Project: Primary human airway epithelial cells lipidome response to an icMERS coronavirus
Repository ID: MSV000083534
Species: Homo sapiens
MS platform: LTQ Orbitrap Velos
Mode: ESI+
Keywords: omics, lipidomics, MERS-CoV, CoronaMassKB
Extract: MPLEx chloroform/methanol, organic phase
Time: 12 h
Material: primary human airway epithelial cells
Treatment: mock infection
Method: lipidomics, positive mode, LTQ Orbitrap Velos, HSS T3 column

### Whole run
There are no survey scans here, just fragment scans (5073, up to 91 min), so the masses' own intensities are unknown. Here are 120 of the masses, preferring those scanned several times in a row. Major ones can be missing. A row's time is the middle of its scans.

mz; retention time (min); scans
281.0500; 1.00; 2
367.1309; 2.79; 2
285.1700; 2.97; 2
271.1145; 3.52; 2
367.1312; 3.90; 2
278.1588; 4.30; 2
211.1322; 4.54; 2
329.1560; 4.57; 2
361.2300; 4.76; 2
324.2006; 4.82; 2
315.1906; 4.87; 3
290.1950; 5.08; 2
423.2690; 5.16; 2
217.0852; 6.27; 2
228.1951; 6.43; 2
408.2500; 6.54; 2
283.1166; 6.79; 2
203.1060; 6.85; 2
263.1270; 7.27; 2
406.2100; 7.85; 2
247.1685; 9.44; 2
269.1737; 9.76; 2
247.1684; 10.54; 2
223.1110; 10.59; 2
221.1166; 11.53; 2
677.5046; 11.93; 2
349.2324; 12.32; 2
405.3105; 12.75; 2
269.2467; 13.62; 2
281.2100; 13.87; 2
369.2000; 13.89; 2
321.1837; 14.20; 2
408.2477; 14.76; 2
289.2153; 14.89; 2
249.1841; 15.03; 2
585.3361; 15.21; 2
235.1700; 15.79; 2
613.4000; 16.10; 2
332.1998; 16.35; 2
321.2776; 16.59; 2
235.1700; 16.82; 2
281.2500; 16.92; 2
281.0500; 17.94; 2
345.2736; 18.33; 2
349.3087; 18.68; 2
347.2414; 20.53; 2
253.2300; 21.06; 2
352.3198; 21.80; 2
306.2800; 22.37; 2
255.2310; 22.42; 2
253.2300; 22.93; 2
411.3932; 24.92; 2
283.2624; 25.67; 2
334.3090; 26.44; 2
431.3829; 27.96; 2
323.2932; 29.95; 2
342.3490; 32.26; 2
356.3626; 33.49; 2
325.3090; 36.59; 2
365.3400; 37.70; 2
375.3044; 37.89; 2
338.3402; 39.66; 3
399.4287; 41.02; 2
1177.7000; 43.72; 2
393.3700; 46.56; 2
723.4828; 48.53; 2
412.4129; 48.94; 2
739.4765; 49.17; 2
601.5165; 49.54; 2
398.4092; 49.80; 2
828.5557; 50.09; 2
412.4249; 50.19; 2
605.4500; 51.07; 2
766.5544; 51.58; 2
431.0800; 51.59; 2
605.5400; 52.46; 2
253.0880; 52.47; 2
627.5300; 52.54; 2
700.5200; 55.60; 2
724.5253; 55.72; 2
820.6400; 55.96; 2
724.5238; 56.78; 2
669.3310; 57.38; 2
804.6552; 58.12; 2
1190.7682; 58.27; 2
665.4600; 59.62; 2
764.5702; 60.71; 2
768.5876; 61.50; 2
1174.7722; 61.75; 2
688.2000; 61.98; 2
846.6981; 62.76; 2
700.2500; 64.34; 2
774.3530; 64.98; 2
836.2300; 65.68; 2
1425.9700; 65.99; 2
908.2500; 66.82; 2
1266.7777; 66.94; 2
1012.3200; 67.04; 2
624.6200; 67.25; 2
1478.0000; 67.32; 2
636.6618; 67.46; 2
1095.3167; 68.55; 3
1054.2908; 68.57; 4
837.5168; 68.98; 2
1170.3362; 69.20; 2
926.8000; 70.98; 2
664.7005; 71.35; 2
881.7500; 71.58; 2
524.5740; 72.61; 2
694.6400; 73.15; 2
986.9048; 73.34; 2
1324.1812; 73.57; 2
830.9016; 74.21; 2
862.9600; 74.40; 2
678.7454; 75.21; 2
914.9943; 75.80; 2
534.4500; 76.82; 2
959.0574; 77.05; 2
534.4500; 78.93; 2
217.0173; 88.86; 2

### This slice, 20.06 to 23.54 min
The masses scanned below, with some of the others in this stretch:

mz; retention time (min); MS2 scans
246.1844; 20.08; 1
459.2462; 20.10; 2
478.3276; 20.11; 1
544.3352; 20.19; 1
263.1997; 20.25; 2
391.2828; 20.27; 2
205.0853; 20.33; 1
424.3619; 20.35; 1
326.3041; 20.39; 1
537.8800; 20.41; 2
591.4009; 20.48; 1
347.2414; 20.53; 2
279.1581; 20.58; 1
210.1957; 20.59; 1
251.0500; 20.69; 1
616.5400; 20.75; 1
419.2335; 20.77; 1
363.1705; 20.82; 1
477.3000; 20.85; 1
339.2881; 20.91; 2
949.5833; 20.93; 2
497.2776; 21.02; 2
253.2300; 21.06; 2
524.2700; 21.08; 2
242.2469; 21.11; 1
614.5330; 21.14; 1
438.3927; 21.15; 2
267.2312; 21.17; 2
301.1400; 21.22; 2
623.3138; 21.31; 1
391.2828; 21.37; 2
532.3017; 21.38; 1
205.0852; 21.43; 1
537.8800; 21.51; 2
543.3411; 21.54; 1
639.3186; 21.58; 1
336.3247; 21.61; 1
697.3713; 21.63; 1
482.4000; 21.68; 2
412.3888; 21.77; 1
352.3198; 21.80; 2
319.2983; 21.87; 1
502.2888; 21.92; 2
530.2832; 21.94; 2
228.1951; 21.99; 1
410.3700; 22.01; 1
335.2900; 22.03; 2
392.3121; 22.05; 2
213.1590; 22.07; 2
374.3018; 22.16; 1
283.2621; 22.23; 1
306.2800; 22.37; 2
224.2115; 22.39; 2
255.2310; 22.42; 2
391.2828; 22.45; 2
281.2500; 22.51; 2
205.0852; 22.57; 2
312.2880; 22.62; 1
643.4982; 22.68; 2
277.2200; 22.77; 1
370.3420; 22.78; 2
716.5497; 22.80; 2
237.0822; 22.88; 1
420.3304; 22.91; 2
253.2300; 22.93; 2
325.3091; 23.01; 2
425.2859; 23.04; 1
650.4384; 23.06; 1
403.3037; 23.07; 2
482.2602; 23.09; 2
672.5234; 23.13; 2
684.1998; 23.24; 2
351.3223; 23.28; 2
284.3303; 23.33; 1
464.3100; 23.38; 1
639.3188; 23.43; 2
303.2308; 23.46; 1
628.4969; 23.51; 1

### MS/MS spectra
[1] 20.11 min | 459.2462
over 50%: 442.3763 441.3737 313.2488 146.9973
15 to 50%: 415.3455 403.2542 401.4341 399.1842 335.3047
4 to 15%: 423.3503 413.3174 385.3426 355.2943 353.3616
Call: Ion formula probably C21H41NaO7P+. A better scan would help confirm this.

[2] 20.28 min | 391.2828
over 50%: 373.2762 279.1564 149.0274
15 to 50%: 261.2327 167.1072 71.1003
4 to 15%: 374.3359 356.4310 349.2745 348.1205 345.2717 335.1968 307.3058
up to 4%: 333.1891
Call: Ion C24H39O4+, likely [M+H]+ of C24H38O4; structure open.

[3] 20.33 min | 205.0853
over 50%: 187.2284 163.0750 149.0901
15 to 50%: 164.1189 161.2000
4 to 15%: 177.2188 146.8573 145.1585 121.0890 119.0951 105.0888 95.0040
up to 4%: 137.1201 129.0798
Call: Losses from the precursor: C2H2O to 163.0750.

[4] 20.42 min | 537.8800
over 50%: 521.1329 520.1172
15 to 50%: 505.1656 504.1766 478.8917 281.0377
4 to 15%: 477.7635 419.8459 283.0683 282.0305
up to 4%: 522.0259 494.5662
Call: Reads as inorganic or metal-containing ion. A better scan would help confirm this.

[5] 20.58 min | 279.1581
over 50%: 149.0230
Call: Ion C16H23O4+, likely [M+H]+ of C16H22O4; structure open. Class: Benzene and substituted derivatives.
Structure candidates for C16H22O4 [M+H]+, most likely first:
  Dibutyl phthalate, CCCCOC(=O)c1ccccc1C(=O)OCCCC: 0.30
  Diisobutyl phthalate, CC(C)COC(=O)c1ccccc1C(=O)OCC(C)C: 0.06
  Octyl hydrogen phthalate, CCCCCCCCOC(=O)c1ccccc1C(=O)O: 0.05
  something else: 0.59
Annotated peaks:
  149.0230: C8H5O3+

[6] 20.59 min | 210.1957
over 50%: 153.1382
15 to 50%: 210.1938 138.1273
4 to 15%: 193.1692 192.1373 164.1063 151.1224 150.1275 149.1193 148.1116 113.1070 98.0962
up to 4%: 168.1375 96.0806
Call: Ion C12H24N3+, likely [M+H]+ of C12H23N3; structure open.
Annotated peaks:
  98.0962: C6H12N+
  113.1070: C6H13N2+ (C6H11N lost)
  138.1273: C9H16N+ (C3H8N2 lost)
  150.1275: C10H16N+ (C2H8N2 lost)
  151.1224: C9H15N2+ (C3H9N lost)
  153.1382: C9H17N2+ (C3H7N lost)
  193.1692: C12H21N2+ (NH3 lost)
  210.1938: C12H24N3+ (precursor)

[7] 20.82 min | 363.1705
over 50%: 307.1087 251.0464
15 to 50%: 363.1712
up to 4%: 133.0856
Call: Ion C20H28O4P+, likely [M+H]+ of C20H27O4P; structure open.
Structure candidates for C20H27O4P [M+H]+, most likely first:
  bis(4-tert-butylphenyl) hydrogen phosphate, CC(C)(C)c1ccc(OP(=O)(O)Oc2ccc(C(C)(C)C)cc2)cc1: 0.28
  bis(2-tert-butylphenyl) hydrogen phosphate, CC(C)(C)c1ccccc1OP(=O)(O)Oc1ccccc1C(C)(C)C: 0.08
  something else: 0.64
Annotated peaks:
  251.0464: C12H12O4P+
  307.1087: C16H20O4P+ (C4H8 lost)
  363.1712: C20H28O4P+ (precursor)

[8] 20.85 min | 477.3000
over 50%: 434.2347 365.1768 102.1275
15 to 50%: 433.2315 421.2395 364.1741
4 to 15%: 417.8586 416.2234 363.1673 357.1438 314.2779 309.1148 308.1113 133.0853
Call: Losses from the precursor: C4H8 to 421.2395. By mass alone: 102.1275 C6H16N+.

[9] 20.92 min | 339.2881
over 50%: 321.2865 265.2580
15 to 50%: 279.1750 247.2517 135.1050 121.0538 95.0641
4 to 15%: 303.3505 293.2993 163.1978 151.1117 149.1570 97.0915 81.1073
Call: Ion formula C21H39O3+; adduct and structure open. A better scan would help confirm this. Much of the strong signal is not assigned to this ion.

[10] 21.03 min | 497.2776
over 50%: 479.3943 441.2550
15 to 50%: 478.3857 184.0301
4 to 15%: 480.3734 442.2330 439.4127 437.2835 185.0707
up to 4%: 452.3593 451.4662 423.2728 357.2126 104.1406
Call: Ion formula probably C28H43NaO4P+. Another ion of the same compound would help confirm this.

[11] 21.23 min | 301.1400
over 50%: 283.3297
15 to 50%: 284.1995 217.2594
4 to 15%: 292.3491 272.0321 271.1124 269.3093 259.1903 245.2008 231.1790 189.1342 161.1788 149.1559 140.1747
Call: Ion formula probably C16H22NaO4+. A better scan would help confirm this. Much of the strong signal is not assigned to this ion.

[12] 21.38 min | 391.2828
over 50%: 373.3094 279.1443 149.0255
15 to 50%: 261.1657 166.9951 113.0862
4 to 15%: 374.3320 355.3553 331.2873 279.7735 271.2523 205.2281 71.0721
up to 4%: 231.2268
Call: Ion formula probably C24H39O4+. Much of the strong signal is not assigned to this ion.

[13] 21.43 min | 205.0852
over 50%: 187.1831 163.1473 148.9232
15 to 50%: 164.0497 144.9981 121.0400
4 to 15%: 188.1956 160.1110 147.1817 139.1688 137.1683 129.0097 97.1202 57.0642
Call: Unassigned.

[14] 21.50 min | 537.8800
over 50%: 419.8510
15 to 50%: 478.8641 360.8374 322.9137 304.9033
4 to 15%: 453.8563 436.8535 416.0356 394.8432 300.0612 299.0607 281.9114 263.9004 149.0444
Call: Reads as inorganic or metal-containing ion.

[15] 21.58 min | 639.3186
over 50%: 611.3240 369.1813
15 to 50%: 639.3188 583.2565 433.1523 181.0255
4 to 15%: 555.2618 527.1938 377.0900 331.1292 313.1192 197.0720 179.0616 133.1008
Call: Formula candidates: C33H53O8P2+ 0.47. Losses from the precursor: CO to 611.3240, C4H8 to 583.2565. By mass alone: 133.1008 C10H13+.

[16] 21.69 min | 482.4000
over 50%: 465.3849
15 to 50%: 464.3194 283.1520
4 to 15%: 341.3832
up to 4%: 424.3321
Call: Ion formula C25H56NO7+; adduct and structure open. A better scan would help confirm this. Much of the strong signal is not assigned to this ion.

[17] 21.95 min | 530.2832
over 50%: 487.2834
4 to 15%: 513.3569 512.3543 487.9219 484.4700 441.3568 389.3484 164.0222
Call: Ion formula C24H46NNaO8P+; adduct and structure open. A better scan would help confirm this.

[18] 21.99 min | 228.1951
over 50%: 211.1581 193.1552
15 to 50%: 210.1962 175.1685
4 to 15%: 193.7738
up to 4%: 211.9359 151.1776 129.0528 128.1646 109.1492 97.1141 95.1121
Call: Ion formula C13H26NO2+; adduct and structure open. A better scan would help confirm this.

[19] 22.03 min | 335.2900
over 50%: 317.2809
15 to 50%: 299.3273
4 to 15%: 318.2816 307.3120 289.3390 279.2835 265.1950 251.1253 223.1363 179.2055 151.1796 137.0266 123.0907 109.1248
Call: Losses from the precursor: H2O to 317.2809. By mass alone: 123.0907 C7H11N2+.

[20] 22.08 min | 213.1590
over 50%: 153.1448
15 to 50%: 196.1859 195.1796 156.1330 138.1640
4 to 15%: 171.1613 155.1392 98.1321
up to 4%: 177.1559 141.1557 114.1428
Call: Ion formula C11H21N2O2+; adduct and structure open. A better scan would help confirm this. Much of the strong signal is not assigned to this ion.

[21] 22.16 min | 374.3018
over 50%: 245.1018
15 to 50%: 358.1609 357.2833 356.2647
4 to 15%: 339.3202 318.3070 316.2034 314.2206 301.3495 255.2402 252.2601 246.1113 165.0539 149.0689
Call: Ion formula probably C22H41NNaO2+. Another ion of the same compound would help confirm this.

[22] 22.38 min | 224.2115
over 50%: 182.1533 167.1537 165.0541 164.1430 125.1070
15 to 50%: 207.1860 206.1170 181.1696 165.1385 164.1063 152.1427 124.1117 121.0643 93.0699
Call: Ion C13H26N3+, likely [M+H]+ of C13H25N3; structure open.
Structure candidates for C13H25N3 [M+H]+, most likely first:
  CC(C)C1N2CC3(C)CN1CC(C)(C2)C3N: 0.11
  something else: 0.89
Annotated peaks:
  93.0699: C7H9+
  124.1117: C8H14N+
  125.1070: C7H13N2+ (C6H13N lost)
  152.1427: C10H18N+ (C3H8N2 lost)
  164.1430: C11H18N+ (C2H8N2 lost)
  165.1385: C10H17N2+ (C3H9N lost)
  167.1537: C10H19N2+ (C3H7N lost)
  181.1696: C11H21N2+ (C2H5N lost)
  207.1860: C13H23N2+ (NH3 lost)

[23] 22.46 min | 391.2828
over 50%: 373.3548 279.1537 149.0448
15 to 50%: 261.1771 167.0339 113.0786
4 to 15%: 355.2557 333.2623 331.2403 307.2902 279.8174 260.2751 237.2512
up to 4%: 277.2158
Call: Ion C24H39O4+, likely [M+H]+ of C24H38O4; structure open. Much of the strong signal is not assigned to this ion.

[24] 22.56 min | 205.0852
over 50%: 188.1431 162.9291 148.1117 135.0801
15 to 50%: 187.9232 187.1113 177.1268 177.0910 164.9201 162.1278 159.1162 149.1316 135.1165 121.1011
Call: Ion formula probably C12H13O3+. This spectrum alone may not be enough to confirm it.

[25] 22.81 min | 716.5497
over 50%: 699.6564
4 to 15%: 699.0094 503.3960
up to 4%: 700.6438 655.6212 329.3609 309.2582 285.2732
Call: Ion formula C36H78NO12+; adduct and structure open. A better scan would help confirm this. Much of the strong signal is not assigned to this ion.

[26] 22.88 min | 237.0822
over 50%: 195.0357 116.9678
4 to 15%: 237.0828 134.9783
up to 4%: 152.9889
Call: Reads as inorganic or metal-containing ion.

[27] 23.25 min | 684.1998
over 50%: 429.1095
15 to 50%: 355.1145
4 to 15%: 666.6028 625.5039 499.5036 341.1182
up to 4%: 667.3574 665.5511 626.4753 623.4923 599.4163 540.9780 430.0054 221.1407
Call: Reads as siloxane background ion. A better scan would help confirm this.

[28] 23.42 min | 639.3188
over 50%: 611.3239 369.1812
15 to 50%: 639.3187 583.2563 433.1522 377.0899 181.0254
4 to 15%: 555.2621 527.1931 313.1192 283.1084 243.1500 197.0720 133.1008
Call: Formula candidates: C33H53O8P2+ 0.39. Losses from the precursor: CO to 611.3239, C4H8 to 583.2563. By mass alone: 133.1008 C10H13+.

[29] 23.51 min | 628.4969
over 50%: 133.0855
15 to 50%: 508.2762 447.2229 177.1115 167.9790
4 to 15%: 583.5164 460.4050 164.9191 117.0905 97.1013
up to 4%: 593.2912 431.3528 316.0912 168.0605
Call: Tentatively CCCCCCCCCCCCCCOCCOCCOCCOCCOCCOCCOCCOCCOCCO or a related isomer (C32H66O10, [M+NH4]+).
Structure candidates for C32H66O10 [M+NH4]+, most likely first:
  CCCCCCCCCCCCCCOCCOCCOCCOCCOCCOCCOCCOCCOCCO: 0.41
  CCCCCCCCCCCCOCCCCOCCOCCOCCOCCOCCOCCOCCOCCO: 0.05
  something else: 0.54
Annotated peaks:
  97.1013: C7H13+
  117.0905: C6H13O2+
  133.0855: C6H13O3+
  177.1115: C8H17O4+

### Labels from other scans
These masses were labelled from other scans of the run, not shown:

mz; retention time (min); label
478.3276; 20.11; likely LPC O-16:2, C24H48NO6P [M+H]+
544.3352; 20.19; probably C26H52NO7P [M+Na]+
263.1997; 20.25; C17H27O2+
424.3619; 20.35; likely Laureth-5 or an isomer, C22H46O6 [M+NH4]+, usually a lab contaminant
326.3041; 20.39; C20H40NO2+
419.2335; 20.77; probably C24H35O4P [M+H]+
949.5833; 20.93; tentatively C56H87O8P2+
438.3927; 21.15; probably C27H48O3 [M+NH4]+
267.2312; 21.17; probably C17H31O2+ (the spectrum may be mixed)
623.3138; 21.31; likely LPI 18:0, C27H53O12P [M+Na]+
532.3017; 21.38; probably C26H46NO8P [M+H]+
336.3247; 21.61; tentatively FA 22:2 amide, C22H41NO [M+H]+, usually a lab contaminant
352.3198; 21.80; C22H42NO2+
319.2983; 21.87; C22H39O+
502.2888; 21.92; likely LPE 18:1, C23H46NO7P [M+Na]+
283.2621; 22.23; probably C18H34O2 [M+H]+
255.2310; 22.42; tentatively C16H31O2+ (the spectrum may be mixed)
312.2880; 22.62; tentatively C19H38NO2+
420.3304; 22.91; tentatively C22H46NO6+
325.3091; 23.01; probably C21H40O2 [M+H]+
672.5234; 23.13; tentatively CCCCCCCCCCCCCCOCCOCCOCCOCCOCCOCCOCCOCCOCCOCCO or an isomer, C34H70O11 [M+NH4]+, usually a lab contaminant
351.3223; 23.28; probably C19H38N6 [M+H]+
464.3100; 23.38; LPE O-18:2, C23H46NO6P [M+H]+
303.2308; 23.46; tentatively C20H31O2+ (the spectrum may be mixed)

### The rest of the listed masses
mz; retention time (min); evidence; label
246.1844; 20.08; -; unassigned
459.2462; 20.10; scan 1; tentatively C21H41NaO7P+
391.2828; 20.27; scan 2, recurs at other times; probably C24H38O4 [M+H]+ (perhaps background, or a peak's tail)
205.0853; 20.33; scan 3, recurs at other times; unassigned (perhaps background, or a peak's tail)
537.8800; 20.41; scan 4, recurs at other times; probably an inorganic or metal-containing ion (perhaps background, or a peak's tail)
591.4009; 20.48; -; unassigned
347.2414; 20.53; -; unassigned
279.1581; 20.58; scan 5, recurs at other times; probably C16H22O4 [M+H]+ (perhaps background, or a peak's tail)
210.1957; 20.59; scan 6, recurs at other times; probably C12H23N3 [M+H]+ (perhaps background, or a peak's tail)
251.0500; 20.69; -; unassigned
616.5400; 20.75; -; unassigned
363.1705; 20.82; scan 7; probably C20H27O4P [M+H]+
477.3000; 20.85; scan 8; unassigned
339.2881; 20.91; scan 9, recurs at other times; probably C21H39O3+ (the spectrum may be mixed) (perhaps background, or a peak's tail)
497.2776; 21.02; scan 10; tentatively C28H43NaO4P+
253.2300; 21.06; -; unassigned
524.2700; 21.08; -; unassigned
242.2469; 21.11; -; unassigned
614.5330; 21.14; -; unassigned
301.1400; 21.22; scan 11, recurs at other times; tentatively C16H22NaO4+ (the spectrum may be mixed) (perhaps background, or a peak's tail)
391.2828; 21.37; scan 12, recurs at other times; tentatively C24H39O4+ (the spectrum may be mixed) (perhaps background, or a peak's tail)
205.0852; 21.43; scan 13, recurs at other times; unassigned (perhaps background, or a peak's tail)
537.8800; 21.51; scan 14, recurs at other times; probably an inorganic or metal-containing ion (perhaps background, or a peak's tail)
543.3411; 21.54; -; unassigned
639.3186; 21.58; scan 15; unassigned
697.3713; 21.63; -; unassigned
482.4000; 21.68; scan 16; probably C25H56NO7+ (the spectrum may be mixed)
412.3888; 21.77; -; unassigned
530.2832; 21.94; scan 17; probably C24H46NNaO8P+
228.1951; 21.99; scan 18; probably C13H26NO2+
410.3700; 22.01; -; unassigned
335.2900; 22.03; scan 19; unassigned
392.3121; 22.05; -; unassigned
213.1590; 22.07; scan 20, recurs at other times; probably C11H21N2O2+ (the spectrum may be mixed) (perhaps background, or a peak's tail)
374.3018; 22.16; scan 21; tentatively C22H41NNaO2+
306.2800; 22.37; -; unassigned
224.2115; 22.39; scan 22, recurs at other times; probably C13H25N3 [M+H]+ (perhaps background, or a peak's tail)
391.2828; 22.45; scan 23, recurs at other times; probably C24H38O4 [M+H]+ (the spectrum may be mixed) (perhaps background, or a peak's tail)
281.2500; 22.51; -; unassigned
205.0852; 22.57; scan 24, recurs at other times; tentatively C12H13O3+ (perhaps background, or a peak's tail)
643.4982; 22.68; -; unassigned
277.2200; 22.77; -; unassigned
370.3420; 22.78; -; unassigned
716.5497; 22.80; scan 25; probably C36H78NO12+ (the spectrum may be mixed)
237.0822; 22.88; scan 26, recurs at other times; probably an inorganic or metal-containing ion (perhaps background, or a peak's tail)
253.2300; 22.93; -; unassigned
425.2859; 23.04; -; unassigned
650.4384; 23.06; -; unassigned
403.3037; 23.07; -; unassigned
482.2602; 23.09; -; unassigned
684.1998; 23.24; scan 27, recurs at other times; probably a siloxane background ion (perhaps background, or a peak's tail)
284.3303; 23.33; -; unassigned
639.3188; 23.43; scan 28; unassigned
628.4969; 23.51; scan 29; tentatively CCCCCCCCCCCCCCOCCOCCOCCOCCOCCOCCOCCOCCOCCO or an isomer, C32H66O10 [M+NH4]+, usually a lab contaminant